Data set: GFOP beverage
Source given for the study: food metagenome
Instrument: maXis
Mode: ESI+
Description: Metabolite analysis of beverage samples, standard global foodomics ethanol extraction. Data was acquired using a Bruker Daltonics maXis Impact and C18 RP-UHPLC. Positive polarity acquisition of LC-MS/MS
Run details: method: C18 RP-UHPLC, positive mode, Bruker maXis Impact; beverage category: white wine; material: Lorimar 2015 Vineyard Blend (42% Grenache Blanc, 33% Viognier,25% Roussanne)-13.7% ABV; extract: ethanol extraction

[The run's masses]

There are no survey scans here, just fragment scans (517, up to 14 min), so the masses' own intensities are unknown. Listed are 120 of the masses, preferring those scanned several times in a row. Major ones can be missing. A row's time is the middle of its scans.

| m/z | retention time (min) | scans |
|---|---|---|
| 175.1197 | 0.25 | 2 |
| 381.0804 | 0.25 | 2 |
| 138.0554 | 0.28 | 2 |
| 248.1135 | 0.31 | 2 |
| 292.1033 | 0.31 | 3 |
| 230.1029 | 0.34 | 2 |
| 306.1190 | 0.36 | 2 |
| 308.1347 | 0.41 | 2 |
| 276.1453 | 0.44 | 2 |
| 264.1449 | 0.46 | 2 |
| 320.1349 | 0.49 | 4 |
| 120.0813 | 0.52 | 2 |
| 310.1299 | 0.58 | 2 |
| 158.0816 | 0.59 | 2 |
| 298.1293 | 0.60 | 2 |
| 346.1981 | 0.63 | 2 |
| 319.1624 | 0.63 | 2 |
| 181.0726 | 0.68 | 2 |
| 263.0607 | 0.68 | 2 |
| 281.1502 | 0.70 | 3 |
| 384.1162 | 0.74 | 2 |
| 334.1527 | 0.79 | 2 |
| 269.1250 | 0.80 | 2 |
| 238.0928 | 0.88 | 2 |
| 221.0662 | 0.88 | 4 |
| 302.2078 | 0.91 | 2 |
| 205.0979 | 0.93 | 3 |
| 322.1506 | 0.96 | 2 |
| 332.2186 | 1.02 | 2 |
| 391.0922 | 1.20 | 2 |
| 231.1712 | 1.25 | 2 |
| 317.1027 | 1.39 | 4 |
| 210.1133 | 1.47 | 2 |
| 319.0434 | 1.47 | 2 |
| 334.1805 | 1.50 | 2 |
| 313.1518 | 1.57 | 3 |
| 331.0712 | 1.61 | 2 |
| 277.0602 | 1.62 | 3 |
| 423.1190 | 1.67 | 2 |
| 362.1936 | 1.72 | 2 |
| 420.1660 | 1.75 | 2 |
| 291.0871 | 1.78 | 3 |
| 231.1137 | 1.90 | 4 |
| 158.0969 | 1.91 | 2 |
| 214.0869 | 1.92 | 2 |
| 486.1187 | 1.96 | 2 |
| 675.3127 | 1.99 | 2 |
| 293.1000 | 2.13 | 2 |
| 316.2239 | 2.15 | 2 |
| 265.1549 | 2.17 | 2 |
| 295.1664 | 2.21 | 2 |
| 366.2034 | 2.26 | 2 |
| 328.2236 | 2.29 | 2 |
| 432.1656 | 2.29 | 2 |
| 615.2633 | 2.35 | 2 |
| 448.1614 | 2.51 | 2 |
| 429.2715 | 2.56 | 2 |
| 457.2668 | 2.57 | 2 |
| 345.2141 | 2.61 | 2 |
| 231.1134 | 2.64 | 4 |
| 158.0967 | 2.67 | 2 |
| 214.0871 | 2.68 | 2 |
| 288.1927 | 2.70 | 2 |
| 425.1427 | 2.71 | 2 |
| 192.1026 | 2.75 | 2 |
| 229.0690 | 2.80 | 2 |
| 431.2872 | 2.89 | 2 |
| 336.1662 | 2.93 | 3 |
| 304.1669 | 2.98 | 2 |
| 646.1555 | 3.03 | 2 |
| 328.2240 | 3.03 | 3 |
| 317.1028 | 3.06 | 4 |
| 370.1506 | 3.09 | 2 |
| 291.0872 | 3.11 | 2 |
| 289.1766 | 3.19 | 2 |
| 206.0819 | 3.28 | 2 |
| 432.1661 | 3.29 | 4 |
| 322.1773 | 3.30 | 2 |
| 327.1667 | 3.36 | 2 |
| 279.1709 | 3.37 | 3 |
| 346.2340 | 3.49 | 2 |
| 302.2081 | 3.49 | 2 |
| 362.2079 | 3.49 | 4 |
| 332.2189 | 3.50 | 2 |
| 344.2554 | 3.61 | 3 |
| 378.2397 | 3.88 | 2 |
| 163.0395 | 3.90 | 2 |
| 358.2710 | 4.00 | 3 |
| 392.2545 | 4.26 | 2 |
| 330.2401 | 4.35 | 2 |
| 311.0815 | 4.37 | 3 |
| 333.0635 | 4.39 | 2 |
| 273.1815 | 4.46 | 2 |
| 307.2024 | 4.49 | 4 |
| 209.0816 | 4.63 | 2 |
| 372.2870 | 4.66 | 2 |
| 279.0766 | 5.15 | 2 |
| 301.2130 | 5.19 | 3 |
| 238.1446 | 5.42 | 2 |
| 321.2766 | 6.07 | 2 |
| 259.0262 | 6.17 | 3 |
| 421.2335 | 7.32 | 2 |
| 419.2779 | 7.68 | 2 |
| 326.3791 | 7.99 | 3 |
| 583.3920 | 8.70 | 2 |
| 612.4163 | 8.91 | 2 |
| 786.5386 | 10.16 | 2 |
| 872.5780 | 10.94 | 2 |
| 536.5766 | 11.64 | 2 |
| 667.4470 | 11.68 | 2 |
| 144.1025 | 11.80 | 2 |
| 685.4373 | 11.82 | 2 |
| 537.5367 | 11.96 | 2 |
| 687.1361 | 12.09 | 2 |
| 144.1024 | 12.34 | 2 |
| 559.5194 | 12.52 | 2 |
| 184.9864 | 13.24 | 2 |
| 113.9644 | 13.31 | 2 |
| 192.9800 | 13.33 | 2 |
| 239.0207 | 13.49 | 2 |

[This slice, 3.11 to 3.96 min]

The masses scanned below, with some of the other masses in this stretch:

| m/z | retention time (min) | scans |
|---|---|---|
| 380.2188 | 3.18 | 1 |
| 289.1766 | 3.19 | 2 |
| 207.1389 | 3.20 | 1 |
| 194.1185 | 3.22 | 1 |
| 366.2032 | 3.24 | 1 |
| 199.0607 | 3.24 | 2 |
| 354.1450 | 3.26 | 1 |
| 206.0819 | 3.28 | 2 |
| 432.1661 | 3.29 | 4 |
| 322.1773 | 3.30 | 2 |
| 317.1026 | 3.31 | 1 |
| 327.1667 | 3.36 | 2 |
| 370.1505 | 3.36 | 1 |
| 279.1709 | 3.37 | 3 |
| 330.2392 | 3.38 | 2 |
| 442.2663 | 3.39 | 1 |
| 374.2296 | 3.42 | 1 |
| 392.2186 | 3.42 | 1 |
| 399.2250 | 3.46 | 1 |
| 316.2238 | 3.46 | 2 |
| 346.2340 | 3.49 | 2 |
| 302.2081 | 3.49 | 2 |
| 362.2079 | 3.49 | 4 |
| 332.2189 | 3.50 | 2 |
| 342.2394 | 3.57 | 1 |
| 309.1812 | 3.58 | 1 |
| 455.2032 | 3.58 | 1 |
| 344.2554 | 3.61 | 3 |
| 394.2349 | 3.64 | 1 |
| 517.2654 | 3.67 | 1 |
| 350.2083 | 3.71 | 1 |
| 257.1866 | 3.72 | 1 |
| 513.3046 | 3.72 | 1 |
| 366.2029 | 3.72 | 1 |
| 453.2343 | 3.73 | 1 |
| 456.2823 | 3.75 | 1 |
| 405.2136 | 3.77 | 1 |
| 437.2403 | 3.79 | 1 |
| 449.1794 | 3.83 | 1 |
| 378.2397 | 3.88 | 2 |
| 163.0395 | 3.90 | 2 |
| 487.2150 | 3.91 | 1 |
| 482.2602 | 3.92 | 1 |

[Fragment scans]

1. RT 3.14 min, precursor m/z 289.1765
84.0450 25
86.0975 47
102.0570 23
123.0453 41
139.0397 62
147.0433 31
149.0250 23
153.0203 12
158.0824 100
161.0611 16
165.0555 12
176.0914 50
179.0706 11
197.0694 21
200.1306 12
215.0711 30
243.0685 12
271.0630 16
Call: Tentative composition C13H25N2O5+. This spectrum alone may not be enough to confirm it. (p = 0.77).
Annotated peaks:
- 84.0450 C4H6NO+
- 86.0975 C5H12N+
- 123.0453 C7H7O2+
- 139.0397 C7H7O3+
- 158.0824 C7H12NO3+ (loss of C6H13NO2)
- 161.0611 C10H9O2+
- 179.0706 C10H11O3+

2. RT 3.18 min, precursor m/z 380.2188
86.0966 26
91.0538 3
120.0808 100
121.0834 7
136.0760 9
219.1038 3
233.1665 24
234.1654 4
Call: Ion C19H30N3O5+, likely [M+H]+ of C19H29N3O5; structure open. (p = 0.96).
Annotated peaks:
- 86.0966 C5H12N+
- 120.0808 C8H10N+
- 136.0760 C8H10NO+
- 233.1665 C14H21N2O+ (loss of C5H9NO4)
Chance of each structure for C19H29N3O5 [M+H]+:
- Ile-Phe-Thr, CCC(C)C(N)C(=O)NC(Cc1ccccc1)C(=O)NC(C(=O)O)C(C)O, p=22%
- Leu-Phe-Thr, CC(C)CC(N)C(=O)NC(Cc1ccccc1)C(=O)NC(C(=O)O)C(C)O, p=19%
- other, p=59%

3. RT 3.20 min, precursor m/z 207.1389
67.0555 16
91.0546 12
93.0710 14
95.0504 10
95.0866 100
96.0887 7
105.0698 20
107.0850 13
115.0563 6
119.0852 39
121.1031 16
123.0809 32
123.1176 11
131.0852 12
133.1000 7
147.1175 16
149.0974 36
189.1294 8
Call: Ion C13H19O2+, likely [M+H]+ of C13H18O2; structure open. (p = 0.80).
Annotated peaks:
- 91.0546 C7H7+ (loss of C6H12O2)
- 93.0710 C7H9+ (loss of C6H10O2)
- 95.0504 C6H7O+ (loss of C7H12O)
- 95.0866 C7H11+ (loss of C6H8O2)
- 105.0698 C8H9+ (loss of C5H10O2)
- 107.0850 C8H11+ (loss of C5H8O2)
- 119.0852 C9H11+ (loss of C4H8O2)
- 123.0809 C8H11O+ (loss of C5H8O)
- 123.1176 C9H15+ (loss of C4H4O2)
- 131.0852 C10H11+ (loss of C3H8O2)
- 147.1175 C11H15+ (loss of C2H4O2)
- 149.0974 C10H13O+ (loss of C3H6O)
Chance of each structure for C13H18O2 [M+H]+:
- 4-Oxo-b-ionone, CC(=O)C=CC1=C(C)C(=O)CCC1(C)C, p=6%
- 3,5,5-trimethyl-4-[(E)-3-oxobut-1-enyl]cyclohex-3-en-1-one, CC(=O)C=CC1=C(C)CC(=O)CC1(C)C, p=4%
- other, p=90%

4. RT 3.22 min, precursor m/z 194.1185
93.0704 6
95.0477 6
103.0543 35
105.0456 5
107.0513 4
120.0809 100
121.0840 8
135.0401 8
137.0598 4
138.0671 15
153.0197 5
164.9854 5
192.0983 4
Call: Tentative composition C11H16NO2+. This spectrum alone may not be enough to confirm it. (p = 0.78).
Annotated peaks:
- 93.0704 C7H9+ (loss of C4H7NO2)
- 103.0543 C8H7+ (loss of C3H9NO2)
- 120.0809 C8H10N+ (loss of C3H6O2)
- 138.0671 C8H10O2+•
Chance of each structure for C11H15NO2 [M+H]+:
- Ethyl L-phenylalanate, CCOC(=O)C(N)Cc1ccccc1, p=44%
- other, p=56%

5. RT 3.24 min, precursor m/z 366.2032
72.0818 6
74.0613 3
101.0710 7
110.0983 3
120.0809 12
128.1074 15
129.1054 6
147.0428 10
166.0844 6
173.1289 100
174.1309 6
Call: [M+H]+ of C18H27N3O5; a weak lead is Thr-Val-Phe, CC(C)C(NC(=O)C(N)C(C)O)C(=O)NC(Cc1ccccc1)C(=O)O or something close to it. (p = 0.52). Likely class: Polypeptides.
Annotated peaks:
- 72.0818 C4H10N+
- 101.0710 C4H9N2O+
- 120.0809 C8H10N+
- 128.1074 C7H14NO+
- 147.0428 C7H5N3O+•
- 173.1289 C8H17N2O2+ (loss of C10H11NO3)

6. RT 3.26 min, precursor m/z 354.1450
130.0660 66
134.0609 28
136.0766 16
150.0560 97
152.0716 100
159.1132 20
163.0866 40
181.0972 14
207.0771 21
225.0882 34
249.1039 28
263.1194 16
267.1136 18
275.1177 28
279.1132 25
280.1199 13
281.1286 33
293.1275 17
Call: Ion C19H20N3O4+, likely [M+H]+ of C19H19N3O4; structure open. (p = 0.86).
Annotated peaks:
- 130.0660 C9H8N+
- 134.0609 C8H8NO+
- 136.0766 C8H10NO+
- 150.0560 C8H8NO2+
- 152.0716 C8H10NO2+
- 163.0866 C9H11N2O+ (loss of C10H9NO3)
- 181.0972 C9H13N2O2+ (loss of C10H7NO2)
- 207.0771 C10H11N2O3+ (loss of C9H9NO)
- 225.0882 C10H13N2O4+ (loss of C9H7N)
- 249.1039 C16H13N2O+ (loss of C3H7NO3)
- 263.1194 C17H15N2O+ (loss of C2H5NO3)
- 267.1136 C16H15N2O2+ (loss of C3H5NO2)
- 279.1132 C17H15N2O2+ (loss of C2H5NO2)
- 281.1286 C17H17N2O2+ (loss of C2H3NO2)
Chance of each structure for C19H19N3O4 [M+H]+:
- Cc1ncc(CO)c(C2NC(C(=O)O)Cc3c2[nH]c2ccccc32)c1O, p=46%
- Cc1ncc(CO)c(C=NC(Cc2c[nH]c3ccccc23)C(=O)O)c1O, p=9%
- O=C(O)C1=CC(=CC=NC(Cc2c[nH]c3ccccc23)C(=O)O)CCN1, p=3%
- other, p=42%

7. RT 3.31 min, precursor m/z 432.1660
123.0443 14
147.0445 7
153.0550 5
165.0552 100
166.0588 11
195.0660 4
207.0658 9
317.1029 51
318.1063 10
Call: Tentative composition C22H26NO8+. (p = 0.81).
Annotated peaks:
- 123.0443 C7H7O2+
- 147.0445 C9H7O2+
- 153.0550 C8H9O3+
- 165.0552 C9H9O3+
- 195.0660 C10H11O4+
- 207.0658 C11H11O4+
- 317.1029 C17H17O6+ (loss of C5H9NO2)

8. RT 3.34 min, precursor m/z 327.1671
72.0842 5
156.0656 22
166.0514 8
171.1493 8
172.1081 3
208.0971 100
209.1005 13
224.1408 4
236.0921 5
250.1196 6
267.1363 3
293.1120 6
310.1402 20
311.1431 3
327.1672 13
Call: Mass differences fit NH3 to 310.1402. Ranked ion formulas (unconfirmed): C14H23N4O5+ 0.87. If right, neutral C14H22N4O5, [M+H]+. Assuming C14H23N4O5+: fragment formulas: 310.1402 C14H20N3O5+, 250.1196 C12H16N3O3+, 236.0921 C12H14NO4+, 224.1408 C11H18N3O2+, 208.0971 C11H14NO3+, 171.1493 C9H19N2O+, 166.0514 C8H8NO3+, 156.0656 C7H10NO3+. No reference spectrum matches.

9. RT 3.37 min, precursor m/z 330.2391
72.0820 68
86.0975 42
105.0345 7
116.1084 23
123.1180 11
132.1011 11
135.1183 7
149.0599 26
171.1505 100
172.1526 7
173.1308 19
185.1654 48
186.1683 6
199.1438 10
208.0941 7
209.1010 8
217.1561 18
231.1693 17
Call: Ion C16H32N3O4+, likely [M+H]+ of C16H31N3O4; structure open. A better scan would help confirm this. (p = 0.93).
Annotated peaks:
- 72.0820 C4H10N+
- 86.0975 C5H12N+
- 105.0345 C7H5O+
- 116.1084 C6H14NO+
- 123.1180 C9H15+
- 135.1183 C10H15+ (loss of C6H17N3O4)
- 149.0599 C9H9O2+
- 171.1505 C9H19N2O+ (loss of C7H13NO3)
- 185.1654 C10H21N2O+ (loss of C6H11NO3)
- 217.1561 C10H21N2O3+ (loss of C6H11NO)
Chance of each structure for C16H31N3O4 [M+H]+:
- Leu-Val-Val, CC(C)CC(N)C(=O)NC(C(=O)NC(C(=O)O)C(C)C)C(C)C, p=16%
- Ile-Val-Val, CCC(C)C(N)C(=O)NC(C(=O)NC(C(=O)O)C(C)C)C(C)C, p=9%
- other, p=75%

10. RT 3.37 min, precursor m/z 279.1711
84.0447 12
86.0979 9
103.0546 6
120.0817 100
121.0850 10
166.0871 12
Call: [M+H]+ of C15H22N2O3; a weak lead is 2-[[(2S)-2-amino-3-phenylpropanoyl]amino]hexanoic acid, CCCCC(NC(=O)C(N)Cc1ccccc1)C(=O)O or something close to it. (p = 0.52). Likely class: Carboxylic acids and derivatives.
Annotated peaks:
- 84.0447 C4H6NO+ (loss of C11H17NO2)
- 103.0546 C8H7+ (loss of C7H16N2O3)
- 120.0817 C8H10N+ (loss of C7H13NO3)
- 166.0871 C9H12NO2+ (loss of C6H11NO)

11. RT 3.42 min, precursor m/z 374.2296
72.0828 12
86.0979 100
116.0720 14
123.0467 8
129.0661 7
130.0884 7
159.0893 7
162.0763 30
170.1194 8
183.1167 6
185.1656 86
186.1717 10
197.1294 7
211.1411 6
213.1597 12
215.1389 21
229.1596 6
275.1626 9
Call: Ion C17H32N3O6+, likely [M+H]+ of C17H31N3O6; structure open. (p = 0.96).
Annotated peaks:
- 116.0720 C5H10NO2+
- 129.0661 C5H9N2O2+
- 162.0763 C6H12NO4+
- 183.1167 C14H15+
- 185.1656 C10H21N2O+ (loss of C7H11NO5)
- 197.1294 C10H17N2O2+ (loss of C7H15NO4)
- 213.1597 C11H21N2O2+ (loss of C6H11NO4)
- 215.1389 C10H19N2O3+ (loss of C7H13NO3)
- 229.1596 C16H21O+

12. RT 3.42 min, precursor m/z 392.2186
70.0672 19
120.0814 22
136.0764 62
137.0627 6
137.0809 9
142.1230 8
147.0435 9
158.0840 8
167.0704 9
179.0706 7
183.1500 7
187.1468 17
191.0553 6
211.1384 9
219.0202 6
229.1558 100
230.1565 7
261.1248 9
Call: [M+H]+ of C20H29N3O5; a weak lead is Tyr-Pro-Ile, CCC(C)C(NC(=O)C1CCCN1C(=O)C(N)Cc1ccc(O)cc1)C(=O)O or something close to it. (p = 0.52).
Annotated peaks:
- 120.0814 C8H10N+
- 136.0764 C8H10NO+
- 142.1230 C8H16NO+
- 167.0704 C9H11O3+
- 179.0706 C10H11O3+
- 183.1500 C10H19N2O+
- 229.1558 C11H21N2O3+ (loss of C9H9NO2)
- 261.1248 C14H17N2O3+ (loss of C6H13NO2)
Chance of each structure for C20H29N3O5 [M+H]+:
- Tyr-Pro-Ile, CCC(C)C(NC(=O)C1CCCN1C(=O)C(N)Cc1ccc(O)cc1)C(=O)O, p=10%
- other, p=90%

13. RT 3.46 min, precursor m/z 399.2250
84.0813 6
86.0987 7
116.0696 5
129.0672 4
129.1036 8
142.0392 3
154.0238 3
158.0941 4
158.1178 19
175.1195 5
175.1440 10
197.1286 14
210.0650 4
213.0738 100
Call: Tentative composition C18H31N4O6+. This spectrum alone may not be enough to confirm it.

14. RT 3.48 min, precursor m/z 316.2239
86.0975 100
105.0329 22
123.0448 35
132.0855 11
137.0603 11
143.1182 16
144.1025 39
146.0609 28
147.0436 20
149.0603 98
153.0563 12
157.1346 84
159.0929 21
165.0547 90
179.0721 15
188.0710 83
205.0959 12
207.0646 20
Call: Ion C15H30N3O4+, likely [M+H]+ of C15H29N3O4; structure open. A better scan would help confirm this. (p = 0.86).
Annotated peaks:
- 86.0975 C5H12N+
- 123.0448 C7H7O2+
- 137.0603 C8H9O2+
- 143.1182 C7H15N2O+ (loss of C8H15NO3)
- 144.1025 C7H14NO2+ (loss of C8H16N2O2)
- 146.0609 C9H8NO+
- 149.0603 C9H9O2+
- 157.1346 C8H17N2O+ (loss of C7H13NO3)
- 159.0929 C10H11N2+
- 165.0547 C9H9O3+
Chance of each structure for C15H29N3O4 [M+H]+:
- Ala-Leu-Leu, CC(C)CC(NC(=O)C(CC(C)C)NC(=O)C(C)N)C(=O)O, p=10%
- Ala-Leu-Ile, CCC(C)C(NC(=O)C(CC(C)C)NC(=O)C(C)N)C(=O)O, p=4%
- Ala-Ile-Ile, CCC(C)C(NC(=O)C(NC(=O)C(C)N)C(C)CC)C(=O)O, p=3%
- Ala-Ile-Leu, CCC(C)C(NC(=O)C(C)N)C(=O)NC(CC(C)C)C(=O)O, p=3%
- other, p=80%

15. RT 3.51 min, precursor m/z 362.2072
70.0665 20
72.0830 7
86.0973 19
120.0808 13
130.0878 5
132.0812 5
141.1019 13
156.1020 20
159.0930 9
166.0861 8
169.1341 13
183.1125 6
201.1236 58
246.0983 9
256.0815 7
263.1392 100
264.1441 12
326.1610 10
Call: Tentative composition C19H28N3O4+. (p = 0.65).
Annotated peaks:
- 86.0973 C5H12N+
- 120.0808 C8H10N+
- 132.0812 C9H10N+
- 141.1019 C7H13N2O+
- 156.1020 C8H14NO2+
- 159.0930 C10H11N2+
- 166.0861 C9H12NO2+ (loss of C10H16N2O2)
- 169.1341 C9H17N2O+ (loss of C10H11NO3)
- 201.1236 C9H17N2O3+ (loss of C10H11NO)
- 263.1392 C14H19N2O3+ (loss of C5H9NO)
Chance of each structure for C19H27N3O4 [M+H]+:
- Val-Pro-Phe, CC(C)C(N)C(=O)N1CCCC1C(=O)NC(Cc1ccccc1)C(=O)O, p=12%
- other, p=88%

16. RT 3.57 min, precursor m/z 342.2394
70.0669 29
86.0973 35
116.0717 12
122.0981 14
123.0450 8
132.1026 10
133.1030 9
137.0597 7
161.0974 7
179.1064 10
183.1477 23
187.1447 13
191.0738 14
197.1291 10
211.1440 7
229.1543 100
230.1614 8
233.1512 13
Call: Ion C17H32N3O4+, likely [M+H]+ of C17H31N3O4; structure open.

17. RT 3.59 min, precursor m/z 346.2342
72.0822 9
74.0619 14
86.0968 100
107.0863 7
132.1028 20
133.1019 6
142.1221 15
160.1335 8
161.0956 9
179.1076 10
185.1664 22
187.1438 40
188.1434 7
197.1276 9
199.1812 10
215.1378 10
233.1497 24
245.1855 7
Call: [M+H]+ of C16H31N3O5; a weak lead is Thr-Leu-Ile, CCC(C)C(NC(=O)C(CC(C)C)NC(=O)C(N)C(C)O)C(=O)O or something close to it. (p = 0.51).
Annotated peaks:
- 86.0968 C5H12N+
- 107.0863 C8H11+
- 132.1028 C6H14NO2+
- 133.1019 C10H13+
- 160.1335 C8H18NO2+ (loss of C8H14N2O3)
- 179.1076 C11H15O2+
- 185.1664 C10H21N2O+ (loss of C6H11NO4)
- 188.1434 C13H18N+
- 199.1812 C11H23N2O+ (loss of C5H9NO4)
- 233.1497 C10H21N2O4+ (loss of C6H11NO)

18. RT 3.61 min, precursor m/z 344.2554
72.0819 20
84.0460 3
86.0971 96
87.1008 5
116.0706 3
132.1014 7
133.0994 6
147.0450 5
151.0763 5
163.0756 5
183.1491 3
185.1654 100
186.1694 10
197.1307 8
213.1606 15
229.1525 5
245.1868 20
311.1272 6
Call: The ion is C17H34N3O4+. A better scan would help confirm this. (p = 0.90).
Annotated peaks:
- 72.0819 C4H10N+
- 86.0971 C5H12N+
- 147.0450 C9H7O2+
- 151.0763 C9H11O2+
- 163.0756 C10H11O2+
- 185.1654 C10H21N2O+ (loss of C7H13NO3)
- 213.1606 C11H21N2O2+ (loss of C6H13NO2)
- 245.1868 C12H25N2O3+ (loss of C5H9NO)
Chance of each structure for C17H33N3O4 [M+H]+:
- Leu-Val-Ile, CCC(C)C(NC(=O)C(NC(=O)C(N)CC(C)C)C(C)C)C(=O)O, p=4%
- Leu-Val-Leu, CC(C)CC(N)C(=O)NC(C(=O)NC(CC(C)C)C(=O)O)C(C)C, p=3%
- Ile-Val-Leu, CCC(C)C(N)C(=O)NC(C(=O)NC(CC(C)C)C(=O)O)C(C)C, p=3%
- other, p=90%

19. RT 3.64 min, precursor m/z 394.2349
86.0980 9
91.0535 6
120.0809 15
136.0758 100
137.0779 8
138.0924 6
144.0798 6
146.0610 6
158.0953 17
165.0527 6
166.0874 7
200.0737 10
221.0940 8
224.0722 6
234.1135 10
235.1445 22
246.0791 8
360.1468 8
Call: Ion C20H32N3O5+, likely [M+H]+ of C20H31N3O5; structure open. (p = 0.81).
Annotated peaks:
- 120.0809 C8H10N+
- 136.0758 C8H10NO+
- 138.0924 C8H12NO+
- 146.0610 C9H8NO+
- 166.0874 C9H12NO2+
- 234.1135 C13H16NO3+ (loss of C7H16N2O2)
- 235.1445 C13H19N2O2+ (loss of C7H13NO3)
Chance of each structure for C20H31N3O5 [M+H]+:
- Tyr-Val-Leu, CC(C)CC(NC(=O)C(NC(=O)C(N)Cc1ccc(O)cc1)C(C)C)C(=O)O, p=10%
- Tyr-Val-Ile, CCC(C)C(NC(=O)C(NC(=O)C(N)Cc1ccc(O)cc1)C(C)C)C(=O)O, p=9%
- Tyr-Ile-Val, CCC(C)C(NC(=O)C(N)Cc1ccc(O)cc1)C(=O)NC(C(=O)O)C(C)C, p=5%
- Tyr-Leu-Val, CC(C)CC(NC(=O)C(N)Cc1ccc(O)cc1)C(=O)NC(C(=O)O)C(C)C, p=5%
- Val-Tyr-Ile, CCC(C)C(NC(=O)C(Cc1ccc(O)cc1)NC(=O)C(N)C(C)C)C(=O)O, p=4%
- other, p=67%

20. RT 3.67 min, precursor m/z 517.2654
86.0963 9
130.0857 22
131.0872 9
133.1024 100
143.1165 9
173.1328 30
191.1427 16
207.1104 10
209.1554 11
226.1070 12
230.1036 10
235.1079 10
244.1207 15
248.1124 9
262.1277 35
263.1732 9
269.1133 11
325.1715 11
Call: Fragments with one fitting formula: 173.1328 C13H17+, 86.0963 C5H12N+. No confident formula. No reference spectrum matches.

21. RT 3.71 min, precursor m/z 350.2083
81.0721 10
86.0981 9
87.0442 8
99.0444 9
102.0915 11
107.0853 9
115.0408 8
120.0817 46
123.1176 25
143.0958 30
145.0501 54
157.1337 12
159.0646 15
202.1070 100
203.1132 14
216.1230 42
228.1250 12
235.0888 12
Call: Fragments with one fitting formula: 145.0501 C6H9O4+, 123.1176 C9H15+, 120.0817 C8H10N+, 102.0915 C5H12NO+, 99.0444 C5H7O2+, 87.0442 C4H7O2+. Often a marker: 120.0817 (phenylalanine immonium); isomers are possible. No confident formula. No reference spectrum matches.

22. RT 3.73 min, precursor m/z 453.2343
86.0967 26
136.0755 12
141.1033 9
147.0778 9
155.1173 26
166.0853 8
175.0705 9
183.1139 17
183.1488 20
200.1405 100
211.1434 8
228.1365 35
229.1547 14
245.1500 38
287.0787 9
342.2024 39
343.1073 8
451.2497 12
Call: Fragments with one fitting formula: 141.1033 C7H13N2O+, 86.0967 C5H12N+. Often a marker: 86.0967 (leucine or isoleucine immonium); isomers are possible. No confident formula. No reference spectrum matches.

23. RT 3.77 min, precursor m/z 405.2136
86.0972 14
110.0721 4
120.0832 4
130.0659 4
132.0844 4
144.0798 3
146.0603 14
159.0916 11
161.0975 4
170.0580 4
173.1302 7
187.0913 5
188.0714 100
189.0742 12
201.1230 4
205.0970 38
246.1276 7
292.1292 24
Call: [M+H]+ of C20H28N4O5; a weak lead is CCC(C)C(N)C(=O)NC(CO)C(=O)NC(Cc1c[nH]c2ccccc12)C(=O)O or something close to it. (p = 0.53). Likely class: Polypeptides.
Annotated peaks:
- 86.0972 C5H12N+
- 130.0659 C9H8N+
- 146.0603 C9H8NO+
- 159.0916 C10H11N2+
- 188.0714 C11H10NO2+
- 205.0970 C11H13N2O2+
Chance of each structure for C20H28N4O5 [M+H]+:
- CCC(C)C(N)C(=O)NC(CO)C(=O)NC(Cc1c[nH]c2ccccc12)C(=O)O, p=6%
- CC(C)CC(N)C(=O)NC(CO)C(=O)NC(Cc1c[nH]c2ccccc12)C(=O)O, p=5%
- other, p=89%

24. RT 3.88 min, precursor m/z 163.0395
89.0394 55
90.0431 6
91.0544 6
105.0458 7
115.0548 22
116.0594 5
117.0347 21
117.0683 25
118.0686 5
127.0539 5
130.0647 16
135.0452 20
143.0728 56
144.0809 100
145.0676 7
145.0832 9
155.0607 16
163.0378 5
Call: Tentative composition C9H7O3+. Much of the strong signal is not assigned to this ion.

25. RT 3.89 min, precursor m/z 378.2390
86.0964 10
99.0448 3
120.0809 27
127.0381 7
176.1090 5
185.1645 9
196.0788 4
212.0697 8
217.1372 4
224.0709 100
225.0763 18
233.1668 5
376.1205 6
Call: Fragments with one fitting formula: 120.0809 C8H10N+, 86.0964 C5H12N+. Often a marker: 120.0809 (phenylalanine immonium); isomers are possible. No confident formula. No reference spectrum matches.

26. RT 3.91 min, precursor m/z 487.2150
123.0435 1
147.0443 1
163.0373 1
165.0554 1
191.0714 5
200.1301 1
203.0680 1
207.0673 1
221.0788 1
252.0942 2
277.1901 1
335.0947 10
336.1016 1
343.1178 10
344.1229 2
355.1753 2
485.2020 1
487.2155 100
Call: Tentative composition C21H36NaO11+. This ion alone may not settle the call.

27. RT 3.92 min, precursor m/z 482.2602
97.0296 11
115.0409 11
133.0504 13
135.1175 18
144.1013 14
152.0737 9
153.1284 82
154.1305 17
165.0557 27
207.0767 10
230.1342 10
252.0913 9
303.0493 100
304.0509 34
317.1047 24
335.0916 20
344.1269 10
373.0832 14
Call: Ion C21H40NO11+, likely [M+NH4]+ of C21H36O11; structure open.

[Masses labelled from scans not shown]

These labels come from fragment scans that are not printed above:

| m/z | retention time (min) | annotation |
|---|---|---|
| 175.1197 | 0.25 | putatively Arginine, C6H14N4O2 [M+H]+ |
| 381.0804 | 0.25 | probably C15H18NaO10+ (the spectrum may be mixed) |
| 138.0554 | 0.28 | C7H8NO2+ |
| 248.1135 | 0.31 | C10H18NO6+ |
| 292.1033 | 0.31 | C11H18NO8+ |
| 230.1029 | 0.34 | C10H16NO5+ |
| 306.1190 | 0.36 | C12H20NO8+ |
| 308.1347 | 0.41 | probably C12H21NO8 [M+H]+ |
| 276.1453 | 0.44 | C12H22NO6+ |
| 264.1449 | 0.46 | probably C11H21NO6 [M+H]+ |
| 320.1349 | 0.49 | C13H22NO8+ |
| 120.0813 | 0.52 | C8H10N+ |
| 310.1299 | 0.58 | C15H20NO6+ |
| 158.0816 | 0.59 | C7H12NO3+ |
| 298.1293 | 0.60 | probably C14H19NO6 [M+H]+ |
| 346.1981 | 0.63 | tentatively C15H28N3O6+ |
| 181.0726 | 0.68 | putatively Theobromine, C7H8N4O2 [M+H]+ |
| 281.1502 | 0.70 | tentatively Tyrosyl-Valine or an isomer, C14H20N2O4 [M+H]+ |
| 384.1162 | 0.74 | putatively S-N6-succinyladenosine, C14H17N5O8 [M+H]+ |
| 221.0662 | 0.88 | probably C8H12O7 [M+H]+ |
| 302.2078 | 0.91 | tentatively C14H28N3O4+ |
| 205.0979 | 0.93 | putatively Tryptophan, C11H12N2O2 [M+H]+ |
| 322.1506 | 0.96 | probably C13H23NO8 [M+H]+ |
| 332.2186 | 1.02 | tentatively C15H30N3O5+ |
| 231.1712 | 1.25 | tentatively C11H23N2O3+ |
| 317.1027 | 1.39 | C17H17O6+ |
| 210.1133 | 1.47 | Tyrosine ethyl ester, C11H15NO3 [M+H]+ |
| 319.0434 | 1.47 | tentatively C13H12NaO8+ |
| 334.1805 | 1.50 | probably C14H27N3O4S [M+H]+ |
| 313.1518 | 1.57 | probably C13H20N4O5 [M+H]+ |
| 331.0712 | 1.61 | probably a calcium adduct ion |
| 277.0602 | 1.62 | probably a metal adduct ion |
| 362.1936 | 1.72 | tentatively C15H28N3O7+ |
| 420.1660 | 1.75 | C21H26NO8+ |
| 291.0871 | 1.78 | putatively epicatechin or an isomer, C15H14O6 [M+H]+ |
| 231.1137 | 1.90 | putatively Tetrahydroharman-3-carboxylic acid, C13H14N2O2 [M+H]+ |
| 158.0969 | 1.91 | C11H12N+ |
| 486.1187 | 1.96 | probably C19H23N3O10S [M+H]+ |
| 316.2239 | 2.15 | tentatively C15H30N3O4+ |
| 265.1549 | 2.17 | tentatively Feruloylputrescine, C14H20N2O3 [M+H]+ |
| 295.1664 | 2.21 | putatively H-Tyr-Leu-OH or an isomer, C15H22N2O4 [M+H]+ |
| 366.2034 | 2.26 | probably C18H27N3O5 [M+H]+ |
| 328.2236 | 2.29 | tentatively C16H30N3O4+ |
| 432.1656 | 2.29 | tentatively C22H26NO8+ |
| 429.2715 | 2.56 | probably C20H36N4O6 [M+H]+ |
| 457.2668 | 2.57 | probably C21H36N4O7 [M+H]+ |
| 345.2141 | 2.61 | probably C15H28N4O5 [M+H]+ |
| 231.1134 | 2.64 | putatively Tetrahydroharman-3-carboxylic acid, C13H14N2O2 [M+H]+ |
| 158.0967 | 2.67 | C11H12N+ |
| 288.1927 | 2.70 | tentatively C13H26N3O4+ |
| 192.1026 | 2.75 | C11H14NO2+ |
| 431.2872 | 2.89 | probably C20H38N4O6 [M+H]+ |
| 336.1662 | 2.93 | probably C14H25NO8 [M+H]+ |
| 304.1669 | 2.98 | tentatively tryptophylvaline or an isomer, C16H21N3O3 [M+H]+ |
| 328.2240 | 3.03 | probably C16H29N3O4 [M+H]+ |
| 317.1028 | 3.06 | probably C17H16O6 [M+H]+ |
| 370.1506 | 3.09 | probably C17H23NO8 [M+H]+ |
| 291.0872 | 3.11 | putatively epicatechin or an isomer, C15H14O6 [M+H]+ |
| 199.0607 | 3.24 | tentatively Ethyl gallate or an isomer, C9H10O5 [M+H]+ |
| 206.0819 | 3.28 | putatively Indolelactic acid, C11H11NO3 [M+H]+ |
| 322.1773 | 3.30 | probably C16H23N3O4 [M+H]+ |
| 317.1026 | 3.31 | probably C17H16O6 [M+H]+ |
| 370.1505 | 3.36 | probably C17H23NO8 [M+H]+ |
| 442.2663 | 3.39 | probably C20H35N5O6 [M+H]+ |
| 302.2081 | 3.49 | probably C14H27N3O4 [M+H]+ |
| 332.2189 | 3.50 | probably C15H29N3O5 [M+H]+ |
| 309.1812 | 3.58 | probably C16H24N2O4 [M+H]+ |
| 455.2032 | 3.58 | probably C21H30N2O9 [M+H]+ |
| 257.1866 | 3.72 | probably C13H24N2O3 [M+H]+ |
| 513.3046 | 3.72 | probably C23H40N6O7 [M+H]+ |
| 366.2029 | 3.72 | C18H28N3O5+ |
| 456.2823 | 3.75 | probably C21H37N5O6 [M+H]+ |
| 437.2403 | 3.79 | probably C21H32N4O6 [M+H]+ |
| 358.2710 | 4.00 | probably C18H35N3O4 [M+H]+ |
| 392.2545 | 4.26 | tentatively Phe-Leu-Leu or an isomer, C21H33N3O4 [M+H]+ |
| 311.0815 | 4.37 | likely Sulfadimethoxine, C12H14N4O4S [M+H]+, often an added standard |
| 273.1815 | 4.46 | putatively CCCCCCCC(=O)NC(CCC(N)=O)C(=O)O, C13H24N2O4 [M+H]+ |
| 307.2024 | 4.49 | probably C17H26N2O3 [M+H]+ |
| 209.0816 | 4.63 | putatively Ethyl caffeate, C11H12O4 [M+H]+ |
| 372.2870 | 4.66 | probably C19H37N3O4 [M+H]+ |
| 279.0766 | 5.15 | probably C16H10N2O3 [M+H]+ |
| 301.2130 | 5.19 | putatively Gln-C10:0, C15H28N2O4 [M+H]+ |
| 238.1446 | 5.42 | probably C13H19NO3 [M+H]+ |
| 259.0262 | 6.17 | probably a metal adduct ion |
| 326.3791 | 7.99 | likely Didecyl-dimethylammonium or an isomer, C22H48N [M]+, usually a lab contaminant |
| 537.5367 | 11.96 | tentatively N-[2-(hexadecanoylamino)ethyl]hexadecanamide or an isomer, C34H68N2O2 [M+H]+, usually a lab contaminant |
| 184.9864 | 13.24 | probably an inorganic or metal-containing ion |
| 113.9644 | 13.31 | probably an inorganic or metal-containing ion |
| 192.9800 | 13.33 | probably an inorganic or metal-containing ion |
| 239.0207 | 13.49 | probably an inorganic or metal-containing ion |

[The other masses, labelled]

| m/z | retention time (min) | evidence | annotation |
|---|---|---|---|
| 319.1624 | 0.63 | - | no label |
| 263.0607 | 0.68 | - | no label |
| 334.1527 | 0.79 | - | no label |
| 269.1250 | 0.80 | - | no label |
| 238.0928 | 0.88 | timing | probably [M+NH4]+ of the molecule that gives 221.0662 (C8H12O7) |
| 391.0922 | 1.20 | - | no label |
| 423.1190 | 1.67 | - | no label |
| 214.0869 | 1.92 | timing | probably [M+H-NH3]+ of the molecule that gives 231.1137 (putatively Tetrahydroharman-3-carboxylic acid) |
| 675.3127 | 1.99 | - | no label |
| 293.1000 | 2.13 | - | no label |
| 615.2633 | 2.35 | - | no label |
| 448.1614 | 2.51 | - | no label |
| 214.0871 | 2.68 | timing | probably [M+H-NH3]+ of the molecule that gives 231.1134 (putatively Tetrahydroharman-3-carboxylic acid) |
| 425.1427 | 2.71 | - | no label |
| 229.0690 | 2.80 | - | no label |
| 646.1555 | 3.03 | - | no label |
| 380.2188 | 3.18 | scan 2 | probably C19H29N3O5 [M+H]+ |
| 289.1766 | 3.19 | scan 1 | tentatively C13H25N2O5+ |
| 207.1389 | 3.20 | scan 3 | probably C13H18O2 [M+H]+ |
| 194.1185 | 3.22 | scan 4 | tentatively C11H16NO2+ |
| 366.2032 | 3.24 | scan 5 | tentatively Thr-Val-Phe or an isomer, C18H27N3O5 [M+H]+ |
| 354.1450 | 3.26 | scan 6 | probably C19H19N3O4 [M+H]+ |
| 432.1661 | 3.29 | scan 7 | tentatively C22H26NO8+ |
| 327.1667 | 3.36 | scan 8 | no label |
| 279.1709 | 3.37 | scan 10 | tentatively 2-[[(2S)-2-amino-3-phenylpropanoyl]amino]hexanoic acid or an isomer, C15H22N2O3 [M+H]+ |
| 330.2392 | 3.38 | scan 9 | probably C16H31N3O4 [M+H]+ |
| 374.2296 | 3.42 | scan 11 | probably C17H31N3O6 [M+H]+ |
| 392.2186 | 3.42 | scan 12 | tentatively Tyr-Pro-Ile or an isomer, C20H29N3O5 [M+H]+ |
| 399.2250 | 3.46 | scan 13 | tentatively C18H31N4O6+ |
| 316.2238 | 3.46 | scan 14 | probably C15H29N3O4 [M+H]+ |
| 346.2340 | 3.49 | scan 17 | tentatively Thr-Leu-Ile or an isomer, C16H31N3O5 [M+H]+ |
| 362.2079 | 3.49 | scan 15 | tentatively C19H28N3O4+ |
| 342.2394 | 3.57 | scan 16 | probably C17H31N3O4 [M+H]+ |
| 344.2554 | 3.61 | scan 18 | probably C17H34N3O4+ |
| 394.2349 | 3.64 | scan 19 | probably C20H31N3O5 [M+H]+ |
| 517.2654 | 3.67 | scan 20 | no label |
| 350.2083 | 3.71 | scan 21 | no label |
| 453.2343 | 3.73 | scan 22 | no label |
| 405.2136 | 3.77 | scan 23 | tentatively CCC(C)C(N)C(=O)NC(CO)C(=O)NC(Cc1c[nH]c2ccccc12)C(=O)O or an isomer, C20H28N4O5 [M+H]+ |
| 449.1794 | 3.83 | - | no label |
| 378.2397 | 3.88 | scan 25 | no label |
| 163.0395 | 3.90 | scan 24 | tentatively C9H7O3+ (the spectrum may be mixed) |
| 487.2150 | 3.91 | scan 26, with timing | probably [M+Na]+ of the molecule that gives 482.2602 (C21H36O11) |
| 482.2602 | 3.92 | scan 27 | probably C21H36O11 [M+NH4]+ |
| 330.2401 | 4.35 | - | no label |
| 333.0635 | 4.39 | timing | probably [M+Na]+ of the molecule that gives 311.0815 (likely Sulfadimethoxine), often an added standard |
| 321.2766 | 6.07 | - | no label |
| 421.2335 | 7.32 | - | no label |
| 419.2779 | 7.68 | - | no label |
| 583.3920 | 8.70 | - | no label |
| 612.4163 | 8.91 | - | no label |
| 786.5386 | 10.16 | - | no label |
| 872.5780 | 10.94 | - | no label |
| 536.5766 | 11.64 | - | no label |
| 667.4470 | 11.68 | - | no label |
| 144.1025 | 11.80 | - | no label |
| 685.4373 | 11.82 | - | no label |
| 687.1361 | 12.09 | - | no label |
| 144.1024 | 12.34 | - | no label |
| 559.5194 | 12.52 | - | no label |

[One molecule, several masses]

- At 0.88 min, 2 masses probably come from one molecule, C8H12O7: 221.0662 [M+H]+ and 238.0928 [M+NH4]+.
- At 1.90 min, 2 masses probably come from one molecule, putatively Tetrahydroharman-3-carboxylic acid (C13H14N2O2): 231.1137 [M+H]+ and 214.0869 [M+H-NH3]+.
- At 2.64 min, 2 masses probably come from one molecule, putatively Tetrahydroharman-3-carboxylic acid (C13H14N2O2): 231.1134 [M+H]+ and 214.0871 [M+H-NH3]+.
- At 3.92 min, 2 masses probably come from one molecule, C21H36O11: 482.2602 [M+NH4]+ and 487.2150 [M+Na]+.
- At 4.37 min, 2 masses probably come from one molecule, likely Sulfadimethoxine (C12H14N4O4S), often an added standard: 311.0815 [M+H]+ and 333.0635 [M+Na]+.